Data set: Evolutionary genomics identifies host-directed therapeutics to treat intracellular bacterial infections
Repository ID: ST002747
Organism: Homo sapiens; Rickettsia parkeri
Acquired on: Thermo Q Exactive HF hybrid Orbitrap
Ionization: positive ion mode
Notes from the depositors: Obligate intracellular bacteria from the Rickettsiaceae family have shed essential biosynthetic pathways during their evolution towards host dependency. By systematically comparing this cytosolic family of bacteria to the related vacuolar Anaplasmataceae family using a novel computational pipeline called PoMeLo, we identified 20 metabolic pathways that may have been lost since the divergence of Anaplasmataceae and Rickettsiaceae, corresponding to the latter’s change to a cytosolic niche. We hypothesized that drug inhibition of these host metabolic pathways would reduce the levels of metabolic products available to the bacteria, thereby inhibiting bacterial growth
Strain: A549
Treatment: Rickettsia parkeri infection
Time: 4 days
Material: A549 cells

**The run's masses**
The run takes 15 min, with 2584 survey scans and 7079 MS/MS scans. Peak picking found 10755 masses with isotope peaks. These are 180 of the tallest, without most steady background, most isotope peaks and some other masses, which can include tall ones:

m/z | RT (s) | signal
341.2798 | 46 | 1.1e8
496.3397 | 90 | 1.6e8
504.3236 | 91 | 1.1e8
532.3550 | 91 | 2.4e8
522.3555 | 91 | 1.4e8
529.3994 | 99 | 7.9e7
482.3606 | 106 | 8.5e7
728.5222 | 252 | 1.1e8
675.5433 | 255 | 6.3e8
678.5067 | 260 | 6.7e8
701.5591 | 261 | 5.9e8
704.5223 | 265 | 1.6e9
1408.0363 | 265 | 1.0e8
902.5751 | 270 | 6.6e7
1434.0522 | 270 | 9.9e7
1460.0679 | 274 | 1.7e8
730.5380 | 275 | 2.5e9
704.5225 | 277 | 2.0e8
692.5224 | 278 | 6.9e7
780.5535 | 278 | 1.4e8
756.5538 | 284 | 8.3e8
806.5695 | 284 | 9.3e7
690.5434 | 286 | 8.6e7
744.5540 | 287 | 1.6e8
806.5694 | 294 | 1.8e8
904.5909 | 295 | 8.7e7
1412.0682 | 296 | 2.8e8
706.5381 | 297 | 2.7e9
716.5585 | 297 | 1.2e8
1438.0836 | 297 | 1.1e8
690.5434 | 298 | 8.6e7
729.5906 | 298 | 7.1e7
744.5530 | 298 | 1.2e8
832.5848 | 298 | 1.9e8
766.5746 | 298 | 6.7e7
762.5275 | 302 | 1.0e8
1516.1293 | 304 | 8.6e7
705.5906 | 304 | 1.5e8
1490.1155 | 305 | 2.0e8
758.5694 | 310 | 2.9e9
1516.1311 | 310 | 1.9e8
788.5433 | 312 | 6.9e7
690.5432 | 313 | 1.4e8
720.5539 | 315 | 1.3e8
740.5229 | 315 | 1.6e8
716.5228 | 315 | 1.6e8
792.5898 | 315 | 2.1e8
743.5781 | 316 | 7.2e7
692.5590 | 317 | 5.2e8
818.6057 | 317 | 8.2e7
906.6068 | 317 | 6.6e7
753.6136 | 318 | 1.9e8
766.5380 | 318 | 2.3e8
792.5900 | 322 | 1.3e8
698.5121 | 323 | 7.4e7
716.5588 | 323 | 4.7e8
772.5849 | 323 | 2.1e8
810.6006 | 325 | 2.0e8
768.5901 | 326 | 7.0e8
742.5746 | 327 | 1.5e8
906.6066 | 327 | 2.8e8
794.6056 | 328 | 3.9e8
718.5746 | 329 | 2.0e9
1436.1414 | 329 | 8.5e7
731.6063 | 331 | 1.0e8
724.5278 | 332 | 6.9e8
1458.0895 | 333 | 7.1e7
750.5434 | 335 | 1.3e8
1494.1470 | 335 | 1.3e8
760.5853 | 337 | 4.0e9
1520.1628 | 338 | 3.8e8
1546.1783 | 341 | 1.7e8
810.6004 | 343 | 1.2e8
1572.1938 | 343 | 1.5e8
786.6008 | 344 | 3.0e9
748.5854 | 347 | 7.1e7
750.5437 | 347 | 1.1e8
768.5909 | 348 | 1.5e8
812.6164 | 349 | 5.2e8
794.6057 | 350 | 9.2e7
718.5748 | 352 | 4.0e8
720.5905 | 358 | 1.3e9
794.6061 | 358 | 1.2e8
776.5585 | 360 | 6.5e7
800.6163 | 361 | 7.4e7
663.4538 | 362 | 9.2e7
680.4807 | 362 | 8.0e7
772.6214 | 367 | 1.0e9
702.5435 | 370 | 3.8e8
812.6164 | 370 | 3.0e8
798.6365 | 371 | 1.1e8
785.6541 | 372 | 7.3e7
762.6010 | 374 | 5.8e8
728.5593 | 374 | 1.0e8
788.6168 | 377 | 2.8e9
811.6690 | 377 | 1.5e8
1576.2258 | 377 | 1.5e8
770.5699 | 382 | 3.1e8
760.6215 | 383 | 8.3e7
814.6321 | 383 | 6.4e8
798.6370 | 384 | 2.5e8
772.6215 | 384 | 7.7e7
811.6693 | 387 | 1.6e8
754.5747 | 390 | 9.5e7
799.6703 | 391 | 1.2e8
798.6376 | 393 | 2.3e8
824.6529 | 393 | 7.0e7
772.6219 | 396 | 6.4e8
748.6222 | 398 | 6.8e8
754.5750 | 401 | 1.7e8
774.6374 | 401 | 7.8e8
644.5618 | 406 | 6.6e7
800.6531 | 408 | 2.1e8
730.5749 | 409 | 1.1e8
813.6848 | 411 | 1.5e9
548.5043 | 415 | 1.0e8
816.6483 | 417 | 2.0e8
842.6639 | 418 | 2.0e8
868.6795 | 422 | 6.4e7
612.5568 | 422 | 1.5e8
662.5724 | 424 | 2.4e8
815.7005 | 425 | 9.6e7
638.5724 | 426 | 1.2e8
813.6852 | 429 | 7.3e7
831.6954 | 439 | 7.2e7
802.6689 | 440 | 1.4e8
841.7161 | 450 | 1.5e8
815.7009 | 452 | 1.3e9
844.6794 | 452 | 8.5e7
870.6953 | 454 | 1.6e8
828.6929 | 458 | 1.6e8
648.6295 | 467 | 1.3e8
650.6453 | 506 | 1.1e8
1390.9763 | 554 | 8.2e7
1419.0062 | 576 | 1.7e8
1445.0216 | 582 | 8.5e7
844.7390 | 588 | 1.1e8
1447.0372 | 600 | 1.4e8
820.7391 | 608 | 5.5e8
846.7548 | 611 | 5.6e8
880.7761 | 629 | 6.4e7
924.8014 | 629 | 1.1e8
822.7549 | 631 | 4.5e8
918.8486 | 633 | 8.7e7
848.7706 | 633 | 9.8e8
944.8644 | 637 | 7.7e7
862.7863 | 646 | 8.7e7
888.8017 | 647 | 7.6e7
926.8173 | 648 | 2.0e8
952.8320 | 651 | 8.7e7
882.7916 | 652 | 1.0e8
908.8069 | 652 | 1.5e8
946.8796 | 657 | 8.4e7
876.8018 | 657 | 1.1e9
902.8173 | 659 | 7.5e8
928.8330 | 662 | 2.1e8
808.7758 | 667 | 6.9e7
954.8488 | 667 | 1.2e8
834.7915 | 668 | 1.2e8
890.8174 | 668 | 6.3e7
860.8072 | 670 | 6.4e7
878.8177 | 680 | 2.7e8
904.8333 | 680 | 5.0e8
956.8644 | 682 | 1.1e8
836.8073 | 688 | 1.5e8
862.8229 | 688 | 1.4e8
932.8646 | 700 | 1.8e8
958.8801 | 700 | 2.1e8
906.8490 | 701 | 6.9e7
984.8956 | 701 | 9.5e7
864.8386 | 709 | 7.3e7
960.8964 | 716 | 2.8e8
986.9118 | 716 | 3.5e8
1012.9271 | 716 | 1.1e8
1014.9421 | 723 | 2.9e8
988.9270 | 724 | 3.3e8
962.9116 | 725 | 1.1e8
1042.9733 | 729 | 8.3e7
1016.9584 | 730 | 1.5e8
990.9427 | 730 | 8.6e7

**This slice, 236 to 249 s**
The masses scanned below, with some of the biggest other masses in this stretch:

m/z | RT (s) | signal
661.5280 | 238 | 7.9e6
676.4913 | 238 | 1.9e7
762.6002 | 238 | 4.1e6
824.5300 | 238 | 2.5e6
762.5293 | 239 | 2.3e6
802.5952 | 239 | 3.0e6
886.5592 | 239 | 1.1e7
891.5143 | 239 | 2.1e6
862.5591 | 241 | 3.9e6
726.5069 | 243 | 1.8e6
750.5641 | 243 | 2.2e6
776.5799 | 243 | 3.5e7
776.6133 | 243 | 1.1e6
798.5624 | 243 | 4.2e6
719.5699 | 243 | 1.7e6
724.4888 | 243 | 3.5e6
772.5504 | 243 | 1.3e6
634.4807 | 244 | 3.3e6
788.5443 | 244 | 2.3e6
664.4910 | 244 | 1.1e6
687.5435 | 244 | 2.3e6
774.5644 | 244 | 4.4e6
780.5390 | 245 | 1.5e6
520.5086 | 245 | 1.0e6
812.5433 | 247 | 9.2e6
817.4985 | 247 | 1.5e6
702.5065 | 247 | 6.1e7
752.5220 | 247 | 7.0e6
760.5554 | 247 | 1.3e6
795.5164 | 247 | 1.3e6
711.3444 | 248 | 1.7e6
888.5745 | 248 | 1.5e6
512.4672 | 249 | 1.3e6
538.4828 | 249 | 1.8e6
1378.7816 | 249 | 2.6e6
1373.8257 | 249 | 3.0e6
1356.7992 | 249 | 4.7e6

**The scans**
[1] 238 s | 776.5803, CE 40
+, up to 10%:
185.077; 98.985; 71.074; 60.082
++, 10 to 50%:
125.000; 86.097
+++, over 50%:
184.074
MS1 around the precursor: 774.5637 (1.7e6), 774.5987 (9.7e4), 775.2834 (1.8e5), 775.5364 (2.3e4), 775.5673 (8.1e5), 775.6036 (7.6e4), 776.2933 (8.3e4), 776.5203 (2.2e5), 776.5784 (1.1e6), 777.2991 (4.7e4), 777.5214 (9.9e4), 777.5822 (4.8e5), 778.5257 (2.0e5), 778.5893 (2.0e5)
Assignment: Likely formula C42H82NO9P ([M+H]+, ion C42H83NO9P+). Class: Glycerophospholipids.
Peak assignments:
- m/z 60.082 C3H10N+
- m/z 86.097 C5H12N+
- m/z 125.000 C2H6O4P+
- m/z 184.074 C5H15NO4P+

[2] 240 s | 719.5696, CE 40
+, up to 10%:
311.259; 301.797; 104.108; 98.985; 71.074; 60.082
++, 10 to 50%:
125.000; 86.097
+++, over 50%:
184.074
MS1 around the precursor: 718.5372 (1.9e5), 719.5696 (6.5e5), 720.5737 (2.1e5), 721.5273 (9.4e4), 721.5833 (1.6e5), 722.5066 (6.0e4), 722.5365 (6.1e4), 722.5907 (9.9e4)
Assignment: Likely formula C39H79N2O7P ([M+H]+, ion C39H80N2O7P+).
Peak assignments:
- m/z 60.082 C3H10N+
- m/z 86.097 C5H12N+
- m/z 125.000 C2H6O4P+
- m/z 184.074 C5H15NO4P+

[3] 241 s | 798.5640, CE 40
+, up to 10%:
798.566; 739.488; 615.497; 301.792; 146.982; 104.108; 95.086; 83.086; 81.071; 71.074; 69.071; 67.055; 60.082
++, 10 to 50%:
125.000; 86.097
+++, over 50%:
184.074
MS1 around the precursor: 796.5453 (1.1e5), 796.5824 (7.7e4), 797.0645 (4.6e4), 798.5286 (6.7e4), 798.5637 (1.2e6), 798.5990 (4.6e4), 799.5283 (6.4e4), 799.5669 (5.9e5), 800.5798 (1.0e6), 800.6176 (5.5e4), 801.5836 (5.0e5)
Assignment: Comes out with scan 1, and the two masses fit one molecule, C42H82NO9P, as [M+H]+ there and [M+Na]+ here. So this ion is probably C42H82NNaO9P+.
Peak assignments:
- m/z 60.082 C3H10N+
- m/z 86.097 C5H12N+
- m/z 146.982 C2H5NaO4P+
- m/z 798.566 precursor

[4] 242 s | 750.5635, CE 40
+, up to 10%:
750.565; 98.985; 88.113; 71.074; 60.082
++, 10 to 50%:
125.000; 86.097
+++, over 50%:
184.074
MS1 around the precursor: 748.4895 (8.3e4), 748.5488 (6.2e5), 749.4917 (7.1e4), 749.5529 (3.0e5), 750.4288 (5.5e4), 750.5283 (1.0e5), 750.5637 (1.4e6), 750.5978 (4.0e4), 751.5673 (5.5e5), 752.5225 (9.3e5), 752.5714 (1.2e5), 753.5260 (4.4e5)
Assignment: Composition C40H81NO9P+; not identified further.
Peak assignments:
- m/z 60.082 C3H10N+
- m/z 86.097 C5H12N+
- m/z 88.113 C5H14N+
- m/z 125.000 C2H6O4P+
- m/z 184.074 C5H15NO4P+
- m/z 750.565 precursor

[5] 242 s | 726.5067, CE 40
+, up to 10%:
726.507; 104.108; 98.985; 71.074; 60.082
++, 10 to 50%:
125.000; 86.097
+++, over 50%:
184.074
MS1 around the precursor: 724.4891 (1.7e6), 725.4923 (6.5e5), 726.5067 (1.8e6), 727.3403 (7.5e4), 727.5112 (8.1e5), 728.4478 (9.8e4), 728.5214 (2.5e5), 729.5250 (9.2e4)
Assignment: Fragments are those of a phosphatidylcholine. Mass fits PC 32:4, C40H72NO8P, as [M+H]+.
Peak assignments:
- m/z 60.082 C3H10N+
- m/z 86.097 C5H12N+
- m/z 125.000 C2H6O4P+
- m/z 184.074 C5H15NO4P+
- m/z 726.507 precursor

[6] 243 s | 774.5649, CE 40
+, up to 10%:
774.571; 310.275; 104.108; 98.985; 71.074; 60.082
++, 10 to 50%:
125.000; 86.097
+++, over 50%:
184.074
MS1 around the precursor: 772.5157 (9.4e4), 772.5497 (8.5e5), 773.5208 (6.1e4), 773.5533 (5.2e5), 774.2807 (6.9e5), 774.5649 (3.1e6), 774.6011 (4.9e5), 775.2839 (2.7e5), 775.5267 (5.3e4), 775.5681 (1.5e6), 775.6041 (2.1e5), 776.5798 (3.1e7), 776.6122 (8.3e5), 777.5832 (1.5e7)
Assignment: Composition C42H81NO9P+; not identified further.
Peak assignments:
- m/z 60.082 C3H10N+
- m/z 86.097 C5H12N+
- m/z 125.000 C2H6O4P+
- m/z 184.074 C5H15NO4P+
- m/z 774.571 precursor

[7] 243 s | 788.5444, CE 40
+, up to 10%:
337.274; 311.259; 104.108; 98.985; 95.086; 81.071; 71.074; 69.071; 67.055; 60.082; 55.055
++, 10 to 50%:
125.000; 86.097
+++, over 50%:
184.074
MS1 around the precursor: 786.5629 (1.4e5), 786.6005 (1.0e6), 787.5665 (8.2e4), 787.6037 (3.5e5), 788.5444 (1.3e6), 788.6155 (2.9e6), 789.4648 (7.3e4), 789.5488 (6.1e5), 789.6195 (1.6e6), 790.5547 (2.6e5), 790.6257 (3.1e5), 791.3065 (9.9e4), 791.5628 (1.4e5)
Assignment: Likely the lipid PS 36:2 (C42H78NO10P, [M+H]+). The spectrum may be mixed.
Peak assignments:
- m/z 60.082 C3H10N+
- m/z 86.097 C5H12N+
- m/z 125.000 C2H6O4P+
- m/z 184.074 C5H15NO4P+

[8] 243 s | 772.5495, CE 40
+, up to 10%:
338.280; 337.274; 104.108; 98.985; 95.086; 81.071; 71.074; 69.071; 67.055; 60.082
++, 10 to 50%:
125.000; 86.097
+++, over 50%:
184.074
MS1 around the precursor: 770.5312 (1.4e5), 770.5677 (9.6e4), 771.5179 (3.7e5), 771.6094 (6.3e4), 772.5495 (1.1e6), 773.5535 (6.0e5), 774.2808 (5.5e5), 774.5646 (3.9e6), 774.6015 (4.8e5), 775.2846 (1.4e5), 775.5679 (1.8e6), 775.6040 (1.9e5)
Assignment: Likely the lipid PC 34:3;O (C42H78NO9P, [M+H]+).
Peak assignments:
- m/z 60.082 C3H10N+
- m/z 81.071 C6H9+
- m/z 86.097 C5H12N+
- m/z 125.000 C2H6O4P+
- m/z 184.074 C5H15NO4P+

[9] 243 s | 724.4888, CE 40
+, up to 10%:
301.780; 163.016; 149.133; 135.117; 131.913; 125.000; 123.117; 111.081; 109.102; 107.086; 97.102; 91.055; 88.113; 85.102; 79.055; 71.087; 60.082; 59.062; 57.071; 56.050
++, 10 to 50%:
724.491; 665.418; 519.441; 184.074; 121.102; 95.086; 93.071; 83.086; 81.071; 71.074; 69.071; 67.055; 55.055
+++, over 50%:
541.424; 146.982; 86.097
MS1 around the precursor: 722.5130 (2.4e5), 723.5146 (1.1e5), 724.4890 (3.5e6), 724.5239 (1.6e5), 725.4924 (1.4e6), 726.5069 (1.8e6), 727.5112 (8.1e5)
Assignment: Lipid PC 30:2 (C38H72NO8P, [M+Na]+); chains and positions are not fixed.
Peak assignments:
- m/z 55.055 C4H7+
- m/z 57.071 C4H9+
- m/z 67.055 C5H7+
- m/z 69.071 C5H9+
- m/z 71.087 C5H11+
- m/z 79.055 C6H7+
- m/z 81.071 C6H9+
- m/z 83.086 C6H11+
- m/z 86.097 C5H12N+
- m/z 88.113 C5H14N+
- m/z 93.071 C7H9+
- m/z 95.086 C7H11+
- m/z 97.102 C7H13+
- m/z 107.086 C8H11+
- m/z 109.102 C8H13+
- m/z 111.081 C7H11O+
- m/z 121.102 C9H13+
- m/z 135.117 C10H15+
- m/z 146.982 C2H5NaO4P+
- m/z 519.441 C31H60NaO4+
- m/z 665.418 C35H63NaO8P+ (C3H9N lost)
- m/z 724.491 precursor

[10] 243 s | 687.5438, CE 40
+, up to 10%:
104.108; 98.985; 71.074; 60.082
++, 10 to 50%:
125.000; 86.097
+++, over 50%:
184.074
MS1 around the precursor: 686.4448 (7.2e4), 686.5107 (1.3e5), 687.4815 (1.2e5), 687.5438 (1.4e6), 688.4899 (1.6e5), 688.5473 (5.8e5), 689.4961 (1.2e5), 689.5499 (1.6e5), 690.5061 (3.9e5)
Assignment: Level 3: SM 33:2;O2 | C38H75N2O6P | [M+H]+.
Peak assignments:
- m/z 60.082 C3H10N+
- m/z 86.097 C5H12N+
- m/z 125.000 C2H6O4P+
- m/z 184.074 C5H15NO4P+

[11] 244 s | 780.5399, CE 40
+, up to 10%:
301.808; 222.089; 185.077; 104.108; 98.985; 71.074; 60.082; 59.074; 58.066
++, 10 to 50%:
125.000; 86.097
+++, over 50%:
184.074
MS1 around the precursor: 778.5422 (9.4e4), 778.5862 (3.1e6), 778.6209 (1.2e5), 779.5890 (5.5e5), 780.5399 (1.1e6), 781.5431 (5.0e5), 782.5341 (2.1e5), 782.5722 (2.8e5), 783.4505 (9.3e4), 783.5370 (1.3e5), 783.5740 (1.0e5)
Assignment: Low-mass fragments fit 86.097 C5H12N+, 60.082 C3H10N+.

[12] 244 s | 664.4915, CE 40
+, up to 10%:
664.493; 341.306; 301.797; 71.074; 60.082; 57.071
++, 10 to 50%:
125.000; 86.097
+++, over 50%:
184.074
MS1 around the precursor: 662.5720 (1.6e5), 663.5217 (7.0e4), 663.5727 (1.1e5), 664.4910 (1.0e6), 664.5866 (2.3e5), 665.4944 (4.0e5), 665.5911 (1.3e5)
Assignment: Lipid: PC 27:0 (C35H70NO8P, [M+H]+).
Peak assignments:
- m/z 60.082 C3H10N+
- m/z 86.097 C5H12N+
- m/z 125.000 C2H6O4P+
- m/z 184.074 C5H15NO4P+
- m/z 664.493 precursor

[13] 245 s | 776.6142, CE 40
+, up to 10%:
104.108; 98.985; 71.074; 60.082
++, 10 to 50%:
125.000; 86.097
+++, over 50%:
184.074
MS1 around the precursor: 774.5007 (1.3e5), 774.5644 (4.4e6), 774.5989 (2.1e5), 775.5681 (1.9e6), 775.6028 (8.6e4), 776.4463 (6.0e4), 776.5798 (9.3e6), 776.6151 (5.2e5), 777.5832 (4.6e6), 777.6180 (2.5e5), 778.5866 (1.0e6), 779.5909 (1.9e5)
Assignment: Lipid PC 35:0 (C43H86NO8P, [M+H]+); chains and positions are not fixed.
Peak assignments:
- m/z 60.082 C3H10N+
- m/z 86.097 C5H12N+
- m/z 125.000 C2H6O4P+
- m/z 184.074 C5H15NO4P+

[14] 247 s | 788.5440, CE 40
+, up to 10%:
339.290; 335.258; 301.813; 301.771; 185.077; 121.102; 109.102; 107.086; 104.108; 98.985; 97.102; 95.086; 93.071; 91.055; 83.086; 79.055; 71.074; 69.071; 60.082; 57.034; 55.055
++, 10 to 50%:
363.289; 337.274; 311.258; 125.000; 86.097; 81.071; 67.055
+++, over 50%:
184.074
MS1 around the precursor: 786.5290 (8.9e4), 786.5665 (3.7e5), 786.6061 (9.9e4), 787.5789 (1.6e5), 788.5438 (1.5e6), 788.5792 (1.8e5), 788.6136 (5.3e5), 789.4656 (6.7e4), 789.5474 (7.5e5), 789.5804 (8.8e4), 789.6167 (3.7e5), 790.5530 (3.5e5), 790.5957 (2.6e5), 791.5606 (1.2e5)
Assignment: Likely the lipid PS 36:2 (C42H78NO10P, [M+H]+).
Peak assignments:
- m/z 55.055 C4H7+
- m/z 60.082 C3H10N+
- m/z 67.055 C5H7+
- m/z 69.071 C5H9+
- m/z 79.055 C6H7+
- m/z 81.071 C6H9+
- m/z 83.086 C6H11+
- m/z 86.097 C5H12N+
- m/z 93.071 C7H9+
- m/z 95.086 C7H11+
- m/z 125.000 C2H6O4P+
- m/z 184.074 C5H15NO4P+

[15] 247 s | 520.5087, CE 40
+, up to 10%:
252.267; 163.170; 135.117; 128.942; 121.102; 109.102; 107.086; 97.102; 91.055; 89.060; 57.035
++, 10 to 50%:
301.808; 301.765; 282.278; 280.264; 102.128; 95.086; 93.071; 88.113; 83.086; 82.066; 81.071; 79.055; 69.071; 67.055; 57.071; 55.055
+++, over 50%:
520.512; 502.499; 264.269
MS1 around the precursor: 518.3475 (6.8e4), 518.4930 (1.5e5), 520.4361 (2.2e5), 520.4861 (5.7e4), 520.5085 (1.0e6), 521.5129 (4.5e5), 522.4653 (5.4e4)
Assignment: Composition C34H66NO2+; not identified further.
Peak assignments:
- m/z 55.055 C4H7+
- m/z 57.035 C3H5O+
- m/z 57.071 C4H9+
- m/z 67.055 C5H7+
- m/z 69.071 C5H9+
- m/z 79.055 C6H7+
- m/z 81.071 C6H9+
- m/z 82.066 C5H8N+
- m/z 83.086 C6H11+
- m/z 88.113 C5H14N+
- m/z 91.055 C7H7+
- m/z 93.071 C7H9+
- m/z 95.086 C7H11+
- m/z 97.102 C7H13+
- m/z 102.128 C6H16N+
- m/z 107.086 C8H11+
- m/z 109.102 C8H13+
- m/z 121.102 C9H13+
- m/z 520.512 precursor

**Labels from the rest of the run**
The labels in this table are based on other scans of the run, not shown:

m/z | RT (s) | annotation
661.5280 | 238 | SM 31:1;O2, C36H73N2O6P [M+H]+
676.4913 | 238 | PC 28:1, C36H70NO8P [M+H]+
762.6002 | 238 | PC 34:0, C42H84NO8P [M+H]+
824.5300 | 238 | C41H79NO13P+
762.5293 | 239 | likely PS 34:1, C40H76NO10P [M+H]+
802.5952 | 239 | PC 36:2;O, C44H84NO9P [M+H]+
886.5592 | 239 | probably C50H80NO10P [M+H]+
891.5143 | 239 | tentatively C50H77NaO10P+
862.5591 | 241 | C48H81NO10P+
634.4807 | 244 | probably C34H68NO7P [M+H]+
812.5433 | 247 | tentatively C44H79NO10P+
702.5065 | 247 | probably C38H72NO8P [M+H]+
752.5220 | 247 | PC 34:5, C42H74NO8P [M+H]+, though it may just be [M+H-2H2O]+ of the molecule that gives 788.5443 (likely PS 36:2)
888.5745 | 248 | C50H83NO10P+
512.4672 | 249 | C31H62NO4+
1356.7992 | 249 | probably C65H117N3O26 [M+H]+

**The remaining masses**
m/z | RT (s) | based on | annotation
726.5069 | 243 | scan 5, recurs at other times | PC 32:4, C40H72NO8P [M+H]+ (perhaps background, or a peak's tail)
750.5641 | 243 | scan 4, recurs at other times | C40H81NO9P+ (perhaps background, or a peak's tail)
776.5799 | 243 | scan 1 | probably C42H82NO9P [M+H]+
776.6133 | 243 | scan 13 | PC 35:0, C43H86NO8P [M+H]+
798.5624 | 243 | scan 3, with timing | probably [M+Na]+ of the molecule that gives 776.5799 (C42H82NO9P)
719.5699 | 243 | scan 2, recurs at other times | probably C39H79N2O7P [M+H]+ (perhaps background, or a peak's tail)
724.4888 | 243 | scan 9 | PC 30:2, C38H72NO8P [M+Na]+
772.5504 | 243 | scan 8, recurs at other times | likely PC 34:3;O, C42H78NO9P [M+H]+ (perhaps background, or a peak's tail)
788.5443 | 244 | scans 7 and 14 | likely PS 36:2, C42H78NO10P [M+H]+ (the spectrum may be mixed)
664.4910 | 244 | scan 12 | PC 27:0, C35H70NO8P [M+H]+
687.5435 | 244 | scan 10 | SM 33:2;O2, C38H75N2O6P [M+H]+
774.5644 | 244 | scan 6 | C42H81NO9P+
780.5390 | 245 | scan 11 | no label
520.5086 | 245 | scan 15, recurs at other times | C34H66NO2+ (perhaps background, or a peak's tail)
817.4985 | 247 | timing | probably [M+Na]+ of the molecule that gives 812.5433 (tentatively C44H75O10P)
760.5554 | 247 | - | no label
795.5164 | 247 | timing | probably [M+H]+ of the molecule that gives 812.5433 (tentatively C44H75O10P)
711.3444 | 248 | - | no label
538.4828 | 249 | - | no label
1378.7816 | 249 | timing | probably [M+Na]+ of the molecule that gives 1356.7992 (C65H117N3O26)
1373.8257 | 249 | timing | probably [M+NH4]+ of the molecule that gives 1356.7992 (C65H117N3O26)

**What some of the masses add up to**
- At 243 s, 2 masses probably come from one molecule, C42H82NO9P: 776.5799 [M+H]+ and 798.5624 [M+Na]+.
- At 247 s, 3 masses probably come from one molecule, C44H75O10P: 812.5433 [M+NH4]+, 795.5164 [M+H]+ and 817.4985 [M+Na]+.
- At 249 s, 3 masses probably come from one molecule, C65H117N3O26: 1356.7992 [M+H]+, 1378.7816 [M+Na]+ and 1373.8257 [M+NH4]+.